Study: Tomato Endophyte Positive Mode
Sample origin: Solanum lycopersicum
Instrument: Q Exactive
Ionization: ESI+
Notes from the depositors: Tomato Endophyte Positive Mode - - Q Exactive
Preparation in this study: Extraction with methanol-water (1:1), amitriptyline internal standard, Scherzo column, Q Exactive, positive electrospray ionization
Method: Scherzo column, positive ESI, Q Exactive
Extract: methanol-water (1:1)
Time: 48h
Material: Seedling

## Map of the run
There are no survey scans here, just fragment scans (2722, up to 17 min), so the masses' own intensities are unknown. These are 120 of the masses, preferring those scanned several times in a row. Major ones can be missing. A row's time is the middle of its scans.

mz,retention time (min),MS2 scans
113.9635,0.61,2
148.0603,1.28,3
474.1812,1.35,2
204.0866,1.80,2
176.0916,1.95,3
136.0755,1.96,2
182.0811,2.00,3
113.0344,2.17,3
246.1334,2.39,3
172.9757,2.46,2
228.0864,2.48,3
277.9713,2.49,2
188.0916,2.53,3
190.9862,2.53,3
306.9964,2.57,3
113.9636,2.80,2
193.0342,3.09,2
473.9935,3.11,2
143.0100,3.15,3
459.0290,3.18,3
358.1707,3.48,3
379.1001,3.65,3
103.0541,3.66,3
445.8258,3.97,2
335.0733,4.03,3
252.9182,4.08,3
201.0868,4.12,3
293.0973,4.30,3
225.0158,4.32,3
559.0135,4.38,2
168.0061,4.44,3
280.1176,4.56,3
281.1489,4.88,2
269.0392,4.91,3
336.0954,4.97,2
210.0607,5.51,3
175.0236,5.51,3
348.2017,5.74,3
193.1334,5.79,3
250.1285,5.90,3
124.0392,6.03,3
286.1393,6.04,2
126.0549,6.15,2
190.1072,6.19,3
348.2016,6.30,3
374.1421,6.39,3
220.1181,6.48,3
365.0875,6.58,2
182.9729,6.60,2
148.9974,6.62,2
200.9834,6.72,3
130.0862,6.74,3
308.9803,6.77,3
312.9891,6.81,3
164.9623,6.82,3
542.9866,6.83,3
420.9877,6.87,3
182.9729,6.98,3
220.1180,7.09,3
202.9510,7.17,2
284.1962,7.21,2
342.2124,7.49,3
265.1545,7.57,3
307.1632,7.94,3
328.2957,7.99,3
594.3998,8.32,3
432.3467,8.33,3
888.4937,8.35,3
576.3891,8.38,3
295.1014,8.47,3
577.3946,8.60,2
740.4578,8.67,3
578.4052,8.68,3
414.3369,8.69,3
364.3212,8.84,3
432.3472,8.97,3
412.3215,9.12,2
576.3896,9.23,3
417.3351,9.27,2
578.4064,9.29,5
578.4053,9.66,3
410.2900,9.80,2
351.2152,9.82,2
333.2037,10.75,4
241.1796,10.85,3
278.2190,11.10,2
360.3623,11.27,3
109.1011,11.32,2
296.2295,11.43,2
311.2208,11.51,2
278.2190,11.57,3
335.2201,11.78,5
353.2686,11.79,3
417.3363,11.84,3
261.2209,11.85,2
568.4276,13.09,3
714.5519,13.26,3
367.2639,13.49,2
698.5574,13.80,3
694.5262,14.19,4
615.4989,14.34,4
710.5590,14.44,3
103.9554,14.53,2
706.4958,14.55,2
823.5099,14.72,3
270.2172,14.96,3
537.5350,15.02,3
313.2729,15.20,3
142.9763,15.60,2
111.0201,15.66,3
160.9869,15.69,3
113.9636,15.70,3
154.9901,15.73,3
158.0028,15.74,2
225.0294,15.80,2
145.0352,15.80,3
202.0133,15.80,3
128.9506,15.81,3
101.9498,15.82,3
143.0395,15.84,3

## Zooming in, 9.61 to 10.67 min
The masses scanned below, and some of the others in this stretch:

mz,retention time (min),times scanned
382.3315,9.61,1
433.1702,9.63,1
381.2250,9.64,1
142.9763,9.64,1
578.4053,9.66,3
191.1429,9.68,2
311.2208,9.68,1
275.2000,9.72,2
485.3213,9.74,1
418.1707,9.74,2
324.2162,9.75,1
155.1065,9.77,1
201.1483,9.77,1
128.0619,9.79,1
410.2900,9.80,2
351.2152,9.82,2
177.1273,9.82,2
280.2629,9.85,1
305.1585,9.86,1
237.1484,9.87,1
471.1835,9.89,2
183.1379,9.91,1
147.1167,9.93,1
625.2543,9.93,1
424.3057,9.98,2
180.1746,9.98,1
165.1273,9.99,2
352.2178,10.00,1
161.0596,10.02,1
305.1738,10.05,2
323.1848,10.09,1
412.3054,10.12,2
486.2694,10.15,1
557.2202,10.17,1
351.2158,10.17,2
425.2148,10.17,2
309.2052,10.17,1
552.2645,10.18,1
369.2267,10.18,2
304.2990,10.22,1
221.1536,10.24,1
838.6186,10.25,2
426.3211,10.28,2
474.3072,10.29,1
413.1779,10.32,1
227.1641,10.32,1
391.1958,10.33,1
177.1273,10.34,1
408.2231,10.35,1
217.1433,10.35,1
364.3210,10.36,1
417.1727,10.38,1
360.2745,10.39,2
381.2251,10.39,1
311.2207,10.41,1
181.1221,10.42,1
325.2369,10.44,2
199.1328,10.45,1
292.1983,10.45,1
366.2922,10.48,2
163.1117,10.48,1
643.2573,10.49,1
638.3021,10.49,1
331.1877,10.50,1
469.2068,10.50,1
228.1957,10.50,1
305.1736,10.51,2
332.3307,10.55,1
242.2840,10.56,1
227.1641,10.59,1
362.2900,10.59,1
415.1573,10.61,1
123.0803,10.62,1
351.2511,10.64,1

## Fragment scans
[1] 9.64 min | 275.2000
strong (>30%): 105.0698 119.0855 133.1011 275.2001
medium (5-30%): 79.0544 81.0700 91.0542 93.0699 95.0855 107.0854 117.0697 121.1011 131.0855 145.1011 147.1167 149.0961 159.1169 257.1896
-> Composition C18H27O2+; not identified further. Class: Fatty Acyls.

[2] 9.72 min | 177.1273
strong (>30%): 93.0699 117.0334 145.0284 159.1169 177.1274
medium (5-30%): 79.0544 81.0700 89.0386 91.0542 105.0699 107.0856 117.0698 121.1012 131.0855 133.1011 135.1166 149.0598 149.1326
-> Mass differences fit H2O to 159.1169, CO to 149.1326, C2H6O to 131.0855. Composition C12H17O+; not identified further.

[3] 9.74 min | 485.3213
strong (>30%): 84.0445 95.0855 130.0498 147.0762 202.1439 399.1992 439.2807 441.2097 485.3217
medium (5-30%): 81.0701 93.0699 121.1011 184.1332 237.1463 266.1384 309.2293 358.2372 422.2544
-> Mass differences fit C2H6O to 439.2807. Tentative composition C25H45N2O7+. This ion alone may not settle the call.

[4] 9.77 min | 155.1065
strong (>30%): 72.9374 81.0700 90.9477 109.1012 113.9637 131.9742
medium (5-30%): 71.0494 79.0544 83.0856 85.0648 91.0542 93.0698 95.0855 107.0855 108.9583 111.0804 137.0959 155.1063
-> Mass differences fit CH2O2 to 109.1012, C2H4O2 to 95.0855. C9H15O2+; most likely C9H14O2 as [M+H]+. No structure assigned. Some main peaks are unassigned, so the spectrum may be mixed.

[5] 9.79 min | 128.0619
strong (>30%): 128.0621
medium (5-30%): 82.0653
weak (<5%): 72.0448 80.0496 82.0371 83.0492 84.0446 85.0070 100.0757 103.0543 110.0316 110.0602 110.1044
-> Unknown.

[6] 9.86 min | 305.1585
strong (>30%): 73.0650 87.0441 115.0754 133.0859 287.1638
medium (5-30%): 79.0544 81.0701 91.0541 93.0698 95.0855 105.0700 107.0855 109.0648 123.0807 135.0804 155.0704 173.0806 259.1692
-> C14H25O7+; most likely C14H24O7 as [M+H]+. No structure assigned. This ion alone may not settle the call.

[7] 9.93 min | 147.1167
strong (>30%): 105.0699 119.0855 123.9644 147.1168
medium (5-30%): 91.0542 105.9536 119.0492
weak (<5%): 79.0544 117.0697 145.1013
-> Mass differences fit C2H4 to 119.0855, C3H6 to 105.0699, C4H8 to 91.0542. Tentative composition C11H15+.

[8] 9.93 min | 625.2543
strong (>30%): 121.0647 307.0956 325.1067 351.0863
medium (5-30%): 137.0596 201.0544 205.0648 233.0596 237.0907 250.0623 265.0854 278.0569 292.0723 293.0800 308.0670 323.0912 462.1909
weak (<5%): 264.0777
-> [M+H]+ of C36H36N2O8; best candidate, uncertain: Grossamide or its isomer, COc1cc(C2Oc3c(OC)cc(C=CC(=O)NCCc4ccc(O)cc4)cc3C2C(=O)NCCc2ccc(O)cc2)ccc1O.
Chance of each structure for C36H36N2O8 [M+H]+:
  Grossamide or its isomer, COc1cc(C2Oc3c(OC)cc(C=CC(=O)NCCc4ccc(O)cc4)cc3C2C(=O)NCCc2ccc(O)cc2)ccc1O 0.54
  COc1cc(C=C(C(=O)NCCc2ccc(O)cc2)C(=Cc2ccc(O)c(OC)c2)C(=O)NCCc2ccc(O)cc2)ccc1O 0.03
  other 0.43

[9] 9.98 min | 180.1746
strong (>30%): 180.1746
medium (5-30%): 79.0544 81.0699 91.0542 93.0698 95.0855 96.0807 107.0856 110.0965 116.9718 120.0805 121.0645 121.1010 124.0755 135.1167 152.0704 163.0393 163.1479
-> Mass differences fit NH3 to 163.1479, C2H7N to 135.1167, C3H9N to 121.1010. Composition C12H22N+; not identified further. May be an in-source fragment.

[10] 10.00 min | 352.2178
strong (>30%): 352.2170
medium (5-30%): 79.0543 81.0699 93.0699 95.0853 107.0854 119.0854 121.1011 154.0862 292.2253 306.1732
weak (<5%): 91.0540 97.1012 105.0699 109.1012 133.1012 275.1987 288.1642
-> Low-mass fragments fit 107.0854 C8H11+, 95.0853 C7H11+, 93.0699 C7H9+, 81.0699 C6H9+, 79.0543 C6H7+.

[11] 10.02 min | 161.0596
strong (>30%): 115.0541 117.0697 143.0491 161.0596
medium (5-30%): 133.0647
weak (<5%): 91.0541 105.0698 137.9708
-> Mass differences fit H2O to 143.0491, CO to 133.0647, CO2 to 117.0697, CH2O2 to 115.0541. C10H9O2+; most likely C10H8O2 as [M+H]+. No structure assigned.

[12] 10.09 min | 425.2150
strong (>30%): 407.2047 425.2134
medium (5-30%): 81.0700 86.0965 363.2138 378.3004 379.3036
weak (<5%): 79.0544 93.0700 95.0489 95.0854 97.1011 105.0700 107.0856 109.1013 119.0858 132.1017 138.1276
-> Mass differences fit H2O to 407.2047. Low-mass fragments fit 95.0854 C7H11+, 95.0489 C6H7O+, 86.0965 C5H12N+, 81.0700 C6H9+, 79.0544 C6H7+.

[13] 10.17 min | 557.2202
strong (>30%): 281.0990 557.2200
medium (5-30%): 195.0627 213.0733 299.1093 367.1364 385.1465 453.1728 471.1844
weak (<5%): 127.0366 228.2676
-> Likely CC(O)CC(=O)OC(C)CC(=O)OC(C)CC(=O)OC(C)CC(=O)OC(C)CC(=O)OC(C)CC(=O)O (C24H38O13, [M+Na]+). Class: Carboxylic acids and derivatives.
Chance of each structure for C24H38O13 [M+Na]+:
  CC(O)CC(=O)OC(C)CC(=O)OC(C)CC(=O)OC(C)CC(=O)OC(C)CC(=O)OC(C)CC(=O)O 0.79
  other 0.21

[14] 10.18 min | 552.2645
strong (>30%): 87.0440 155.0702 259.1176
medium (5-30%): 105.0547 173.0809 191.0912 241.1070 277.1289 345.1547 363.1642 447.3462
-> Appears at about the same time as scan 13, and the two masses fit one molecule, C24H38O13, as [M+Na]+ there and [M+NH4]+ here. Likely CC(O)CC(=O)OC(C)CC(=O)OC(C)CC(=O)OC(C)CC(=O)OC(C)CC(=O)OC(C)CC(=O)O (C24H38O13, [M+NH4]+). Class: Carboxylic acids and derivatives.
Chance of each structure for C24H38O13 [M+NH4]+:
  CC(O)CC(=O)OC(C)CC(=O)OC(C)CC(=O)OC(C)CC(=O)OC(C)CC(=O)OC(C)CC(=O)O 0.76
  other 0.24

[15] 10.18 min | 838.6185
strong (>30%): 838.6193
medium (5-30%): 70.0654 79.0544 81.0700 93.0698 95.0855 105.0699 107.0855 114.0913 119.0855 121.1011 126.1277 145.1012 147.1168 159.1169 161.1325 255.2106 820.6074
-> Mass differences fit H2O to 820.6074. Low-mass fragments fit 161.1325 C12H17+, 147.1168 C11H15+, 105.0699 C8H9+, 93.0698 C7H9+, 81.0700 C6H9+.

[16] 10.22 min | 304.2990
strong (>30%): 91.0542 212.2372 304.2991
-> Benzododecinium, CCCCCCCCCCCC[N+](C)(C)Cc1ccccc1 or a close isomer (C21H38N, [M]+). Class: Benzene and substituted derivatives.

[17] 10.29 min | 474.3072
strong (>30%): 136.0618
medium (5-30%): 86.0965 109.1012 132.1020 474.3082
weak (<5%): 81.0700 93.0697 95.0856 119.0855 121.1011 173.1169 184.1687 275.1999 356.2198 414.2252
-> Tentative composition C25H40N5O4+.

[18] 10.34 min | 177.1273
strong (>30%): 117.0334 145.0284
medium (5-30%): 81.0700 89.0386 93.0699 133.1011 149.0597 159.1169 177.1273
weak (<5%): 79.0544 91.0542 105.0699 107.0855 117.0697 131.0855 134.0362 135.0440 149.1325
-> Mass differences fit H2O to 159.1169. Composition C12H17O+; not identified further. Some main peaks are unassigned, so the spectrum may be mixed.

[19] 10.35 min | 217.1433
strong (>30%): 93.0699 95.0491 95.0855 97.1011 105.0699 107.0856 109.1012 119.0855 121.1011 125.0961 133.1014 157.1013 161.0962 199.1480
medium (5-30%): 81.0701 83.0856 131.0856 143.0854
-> C11H21O4+; most likely C11H20O4 as [M+H]+. No structure assigned.

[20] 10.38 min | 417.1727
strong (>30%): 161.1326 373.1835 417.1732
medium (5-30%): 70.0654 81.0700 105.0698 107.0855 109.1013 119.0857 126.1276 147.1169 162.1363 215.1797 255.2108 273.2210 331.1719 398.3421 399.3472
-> Mass differences fit CO2 to 373.1835, C3H2O3 to 331.1719. Low-mass fragments fit 161.1326 C12H17+, 147.1169 C11H15+, 107.0855 C8H11+, 81.0700 C6H9+, 70.0654 C4H8N+.

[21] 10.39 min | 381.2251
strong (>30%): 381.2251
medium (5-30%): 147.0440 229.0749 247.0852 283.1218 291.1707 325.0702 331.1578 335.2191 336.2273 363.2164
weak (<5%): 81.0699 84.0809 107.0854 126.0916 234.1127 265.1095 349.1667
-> Mass differences fit CH2O2 to 335.2191. Low-mass fragments fit 126.0916 C7H12NO+, 107.0854 C8H11+, 84.0809 C5H10N+, 81.0699 C6H9+.

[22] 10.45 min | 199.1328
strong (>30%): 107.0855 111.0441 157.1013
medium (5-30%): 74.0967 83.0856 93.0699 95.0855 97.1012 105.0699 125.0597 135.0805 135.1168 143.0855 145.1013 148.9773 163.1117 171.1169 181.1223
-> Mass differences fit H2O to 181.1223, 2 H2O to 163.1117, 3 H2O to 145.1013, CH2O2 + H2O to 135.1168. C11H19O3+; most likely C11H18O3 as [M+H]+. No structure assigned.

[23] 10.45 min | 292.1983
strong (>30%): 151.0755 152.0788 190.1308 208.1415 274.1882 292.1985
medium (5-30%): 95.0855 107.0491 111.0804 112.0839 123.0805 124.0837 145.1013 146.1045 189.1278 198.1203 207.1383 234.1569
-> Mass differences fit H2O to 274.1882. Composition C18H27O3+; not identified further. The selected precursor is its M+1 isotope peak.

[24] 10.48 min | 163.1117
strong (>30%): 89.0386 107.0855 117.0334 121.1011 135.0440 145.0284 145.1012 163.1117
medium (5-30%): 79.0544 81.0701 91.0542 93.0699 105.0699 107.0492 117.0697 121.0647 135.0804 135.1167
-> Comes out with scan 22, and together they fit one molecule, C11H18O3, as [M+H]+ there and [M+H-2H2O]+ here. That would make the ion C11H15O+.

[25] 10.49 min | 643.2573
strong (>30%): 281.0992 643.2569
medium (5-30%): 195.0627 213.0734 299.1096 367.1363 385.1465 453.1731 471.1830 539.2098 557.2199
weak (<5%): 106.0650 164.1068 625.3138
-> Likely CC(O)CC(=O)OC(C)CC(=O)OC(C)CC(=O)OC(C)CC(=O)OC(C)CC(=O)OC(C)CC(=O)OC(C)CC(=O)O (C28H44O15, [M+Na]+). Class: Carboxylic acids and derivatives.
Chance of each structure for C28H44O15 [M+Na]+:
  CC(O)CC(=O)OC(C)CC(=O)OC(C)CC(=O)OC(C)CC(=O)OC(C)CC(=O)OC(C)CC(=O)OC(C)CC(=O)O 0.79
  other 0.21

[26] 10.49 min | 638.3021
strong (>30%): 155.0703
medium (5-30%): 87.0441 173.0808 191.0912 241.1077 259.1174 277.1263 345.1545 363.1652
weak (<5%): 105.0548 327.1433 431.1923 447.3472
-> Comes out with scan 25, and the two masses fit one molecule, C28H44O15, as [M+Na]+ there and [M+NH4]+ here. Likely CC(O)CC(=O)OC(C)CC(=O)OC(C)CC(=O)OC(C)CC(=O)OC(C)CC(=O)OC(C)CC(=O)OC(C)CC(=O)O (C28H44O15, [M+NH4]+). Class: Carboxylic acids and derivatives.
Chance of each structure for C28H44O15 [M+NH4]+:
  CC(O)CC(=O)OC(C)CC(=O)OC(C)CC(=O)OC(C)CC(=O)OC(C)CC(=O)OC(C)CC(=O)OC(C)CC(=O)O 0.75
  other 0.25

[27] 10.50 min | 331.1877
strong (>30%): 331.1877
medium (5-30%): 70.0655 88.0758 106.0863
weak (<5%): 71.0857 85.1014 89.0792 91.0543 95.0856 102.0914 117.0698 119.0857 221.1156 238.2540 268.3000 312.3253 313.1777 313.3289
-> Mass differences fit H2O to 313.1777. Low-mass fragments fit 106.0863 C4H12NO2+, 102.0914 C5H12NO+, 91.0543 C7H7+, 88.0758 C4H10NO+, 70.0655 C4H8N+.

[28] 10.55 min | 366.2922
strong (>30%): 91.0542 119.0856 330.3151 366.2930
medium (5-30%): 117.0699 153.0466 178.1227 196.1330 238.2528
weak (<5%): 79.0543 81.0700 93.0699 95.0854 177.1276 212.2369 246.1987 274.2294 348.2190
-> Mass differences fit HCl to 330.3151. C23H41ClN+; most likely C23H40ClN as [M+H]+. No structure assigned. Class: Benzene and substituted derivatives.

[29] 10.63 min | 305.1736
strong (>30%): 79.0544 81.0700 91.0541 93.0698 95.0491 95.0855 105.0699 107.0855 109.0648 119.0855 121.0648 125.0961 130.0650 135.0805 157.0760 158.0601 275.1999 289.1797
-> Tentative composition C18H25O4+.

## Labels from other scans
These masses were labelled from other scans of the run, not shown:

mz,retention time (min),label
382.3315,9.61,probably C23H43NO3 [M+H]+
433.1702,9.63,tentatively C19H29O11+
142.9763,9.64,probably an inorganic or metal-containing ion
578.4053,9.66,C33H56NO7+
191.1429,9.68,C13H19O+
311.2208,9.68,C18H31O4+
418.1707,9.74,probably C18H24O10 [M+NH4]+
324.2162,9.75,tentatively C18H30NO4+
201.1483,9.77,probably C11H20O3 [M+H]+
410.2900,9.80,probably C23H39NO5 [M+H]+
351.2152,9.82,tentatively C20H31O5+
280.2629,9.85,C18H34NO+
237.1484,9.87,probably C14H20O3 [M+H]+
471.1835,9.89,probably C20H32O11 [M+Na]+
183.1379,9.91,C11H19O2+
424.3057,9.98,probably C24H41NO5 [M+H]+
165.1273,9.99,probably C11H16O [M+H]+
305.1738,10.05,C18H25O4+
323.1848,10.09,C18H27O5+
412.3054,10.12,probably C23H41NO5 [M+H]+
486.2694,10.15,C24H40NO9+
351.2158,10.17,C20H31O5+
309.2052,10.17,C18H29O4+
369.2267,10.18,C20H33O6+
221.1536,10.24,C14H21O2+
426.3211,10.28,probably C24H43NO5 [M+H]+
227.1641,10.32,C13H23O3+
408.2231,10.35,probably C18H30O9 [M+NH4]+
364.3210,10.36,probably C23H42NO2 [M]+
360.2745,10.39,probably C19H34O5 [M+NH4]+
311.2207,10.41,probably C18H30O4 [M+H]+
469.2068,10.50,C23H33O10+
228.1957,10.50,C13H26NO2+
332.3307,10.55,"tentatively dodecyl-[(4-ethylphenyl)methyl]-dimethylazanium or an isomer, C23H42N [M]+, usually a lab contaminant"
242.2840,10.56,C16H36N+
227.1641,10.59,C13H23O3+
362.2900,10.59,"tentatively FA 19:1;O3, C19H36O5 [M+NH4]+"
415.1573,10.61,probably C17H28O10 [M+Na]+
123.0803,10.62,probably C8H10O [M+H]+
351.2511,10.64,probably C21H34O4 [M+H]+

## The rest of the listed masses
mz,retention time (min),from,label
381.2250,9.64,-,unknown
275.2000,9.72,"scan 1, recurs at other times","C18H27O2+ (perhaps background, or a peak's tail)"
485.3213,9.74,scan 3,tentatively C25H45N2O7+
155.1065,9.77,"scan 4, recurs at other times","probably C9H14O2 [M+H]+ (the spectrum may be mixed) (perhaps background, or a peak's tail)"
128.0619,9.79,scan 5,unknown
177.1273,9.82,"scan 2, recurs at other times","C12H17O+ (perhaps background, or a peak's tail)"
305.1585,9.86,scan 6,probably C14H24O7 [M+H]+
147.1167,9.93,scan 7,tentatively C11H15+
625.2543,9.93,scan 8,"tentatively Grossamide or its isomer, C36H36N2O8 [M+H]+"
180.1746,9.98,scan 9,C12H22N+
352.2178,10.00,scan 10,unknown
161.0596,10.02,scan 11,probably C10H8O2 [M+H]+
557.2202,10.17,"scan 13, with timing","probably [M+Na]+ of the molecule that gives 552.2645 (C24H38O13), usually a lab contaminant"
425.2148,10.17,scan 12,unknown
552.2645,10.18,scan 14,"likely CC(O)CC(=O)OC(C)CC(=O)OC(C)CC(=O)OC(C)CC(=O)OC(C)CC(=O)OC(C)CC(=O)O, C24H38O13 [M+NH4]+, usually a lab contaminant"
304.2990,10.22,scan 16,"Benzododecinium or an isomer, C21H38N [M]+, usually a lab contaminant"
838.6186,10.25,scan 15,unknown
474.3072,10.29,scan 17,tentatively C25H40N5O4+
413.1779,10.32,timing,probably [M+Na]+ of the molecule that gives 408.2231 (C18H30O9)
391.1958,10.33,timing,probably [M+H]+ of the molecule that gives 408.2231 (C18H30O9)
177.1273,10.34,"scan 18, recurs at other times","probably C12H17O+ (the spectrum may be mixed) (perhaps background, or a peak's tail)"
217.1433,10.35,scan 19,probably C11H20O4 [M+H]+
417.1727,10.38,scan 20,unknown
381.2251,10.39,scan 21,unknown
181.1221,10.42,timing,probably [M+H-H2O]+ of the molecule that gives 199.1328 (C11H18O3)
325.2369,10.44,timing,probably [M+H-H2O]+ of the molecule that gives 360.2745 (C19H34O5)
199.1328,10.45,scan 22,probably C11H18O3 [M+H]+
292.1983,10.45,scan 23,perhaps an isotope peak of C18H27O3+
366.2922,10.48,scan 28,probably C23H40ClN [M+H]+
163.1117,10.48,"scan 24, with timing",probably [M+H-2H2O]+ of the molecule that gives 199.1328 (C11H18O3)
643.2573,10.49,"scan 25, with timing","probably [M+Na]+ of the molecule that gives 638.3021 (C28H44O15), usually a lab contaminant"
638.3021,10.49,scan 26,"likely CC(O)CC(=O)OC(C)CC(=O)OC(C)CC(=O)OC(C)CC(=O)OC(C)CC(=O)OC(C)CC(=O)OC(C)CC(=O)O, C28H44O15 [M+NH4]+, usually a lab contaminant"
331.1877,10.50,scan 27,unknown
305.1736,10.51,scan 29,tentatively C18H25O4+

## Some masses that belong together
- At 10.18 min, 2 masses probably come from one molecule, likely CC(O)CC(=O)OC(C)CC(=O)OC(C)CC(=O)OC(C)CC(=O)OC(C)CC(=O)OC(C)CC(=O)O (C24H38O13), usually a lab contaminant: 552.2645 [M+NH4]+ and 557.2202 [M+Na]+.
- At 10.35 min, 3 masses probably come from one molecule, C18H30O9: 408.2231 [M+NH4]+, 391.1958 [M+H]+ and 413.1779 [M+Na]+.
- At 10.39 min, 2 masses probably come from one molecule, C19H34O5: 360.2745 [M+NH4]+ and 325.2369 [M+H-H2O]+.
- At 10.45 min, 3 masses probably come from one molecule, C11H18O3: 199.1328 [M+H]+, 181.1221 [M+H-H2O]+ and 163.1117 [M+H-2H2O]+.
- At 10.49 min, 2 masses probably come from one molecule, likely CC(O)CC(=O)OC(C)CC(=O)OC(C)CC(=O)OC(C)CC(=O)OC(C)CC(=O)OC(C)CC(=O)OC(C)CC(=O)O (C28H44O15), usually a lab contaminant: 638.3021 [M+NH4]+ and 643.2573 [M+Na]+.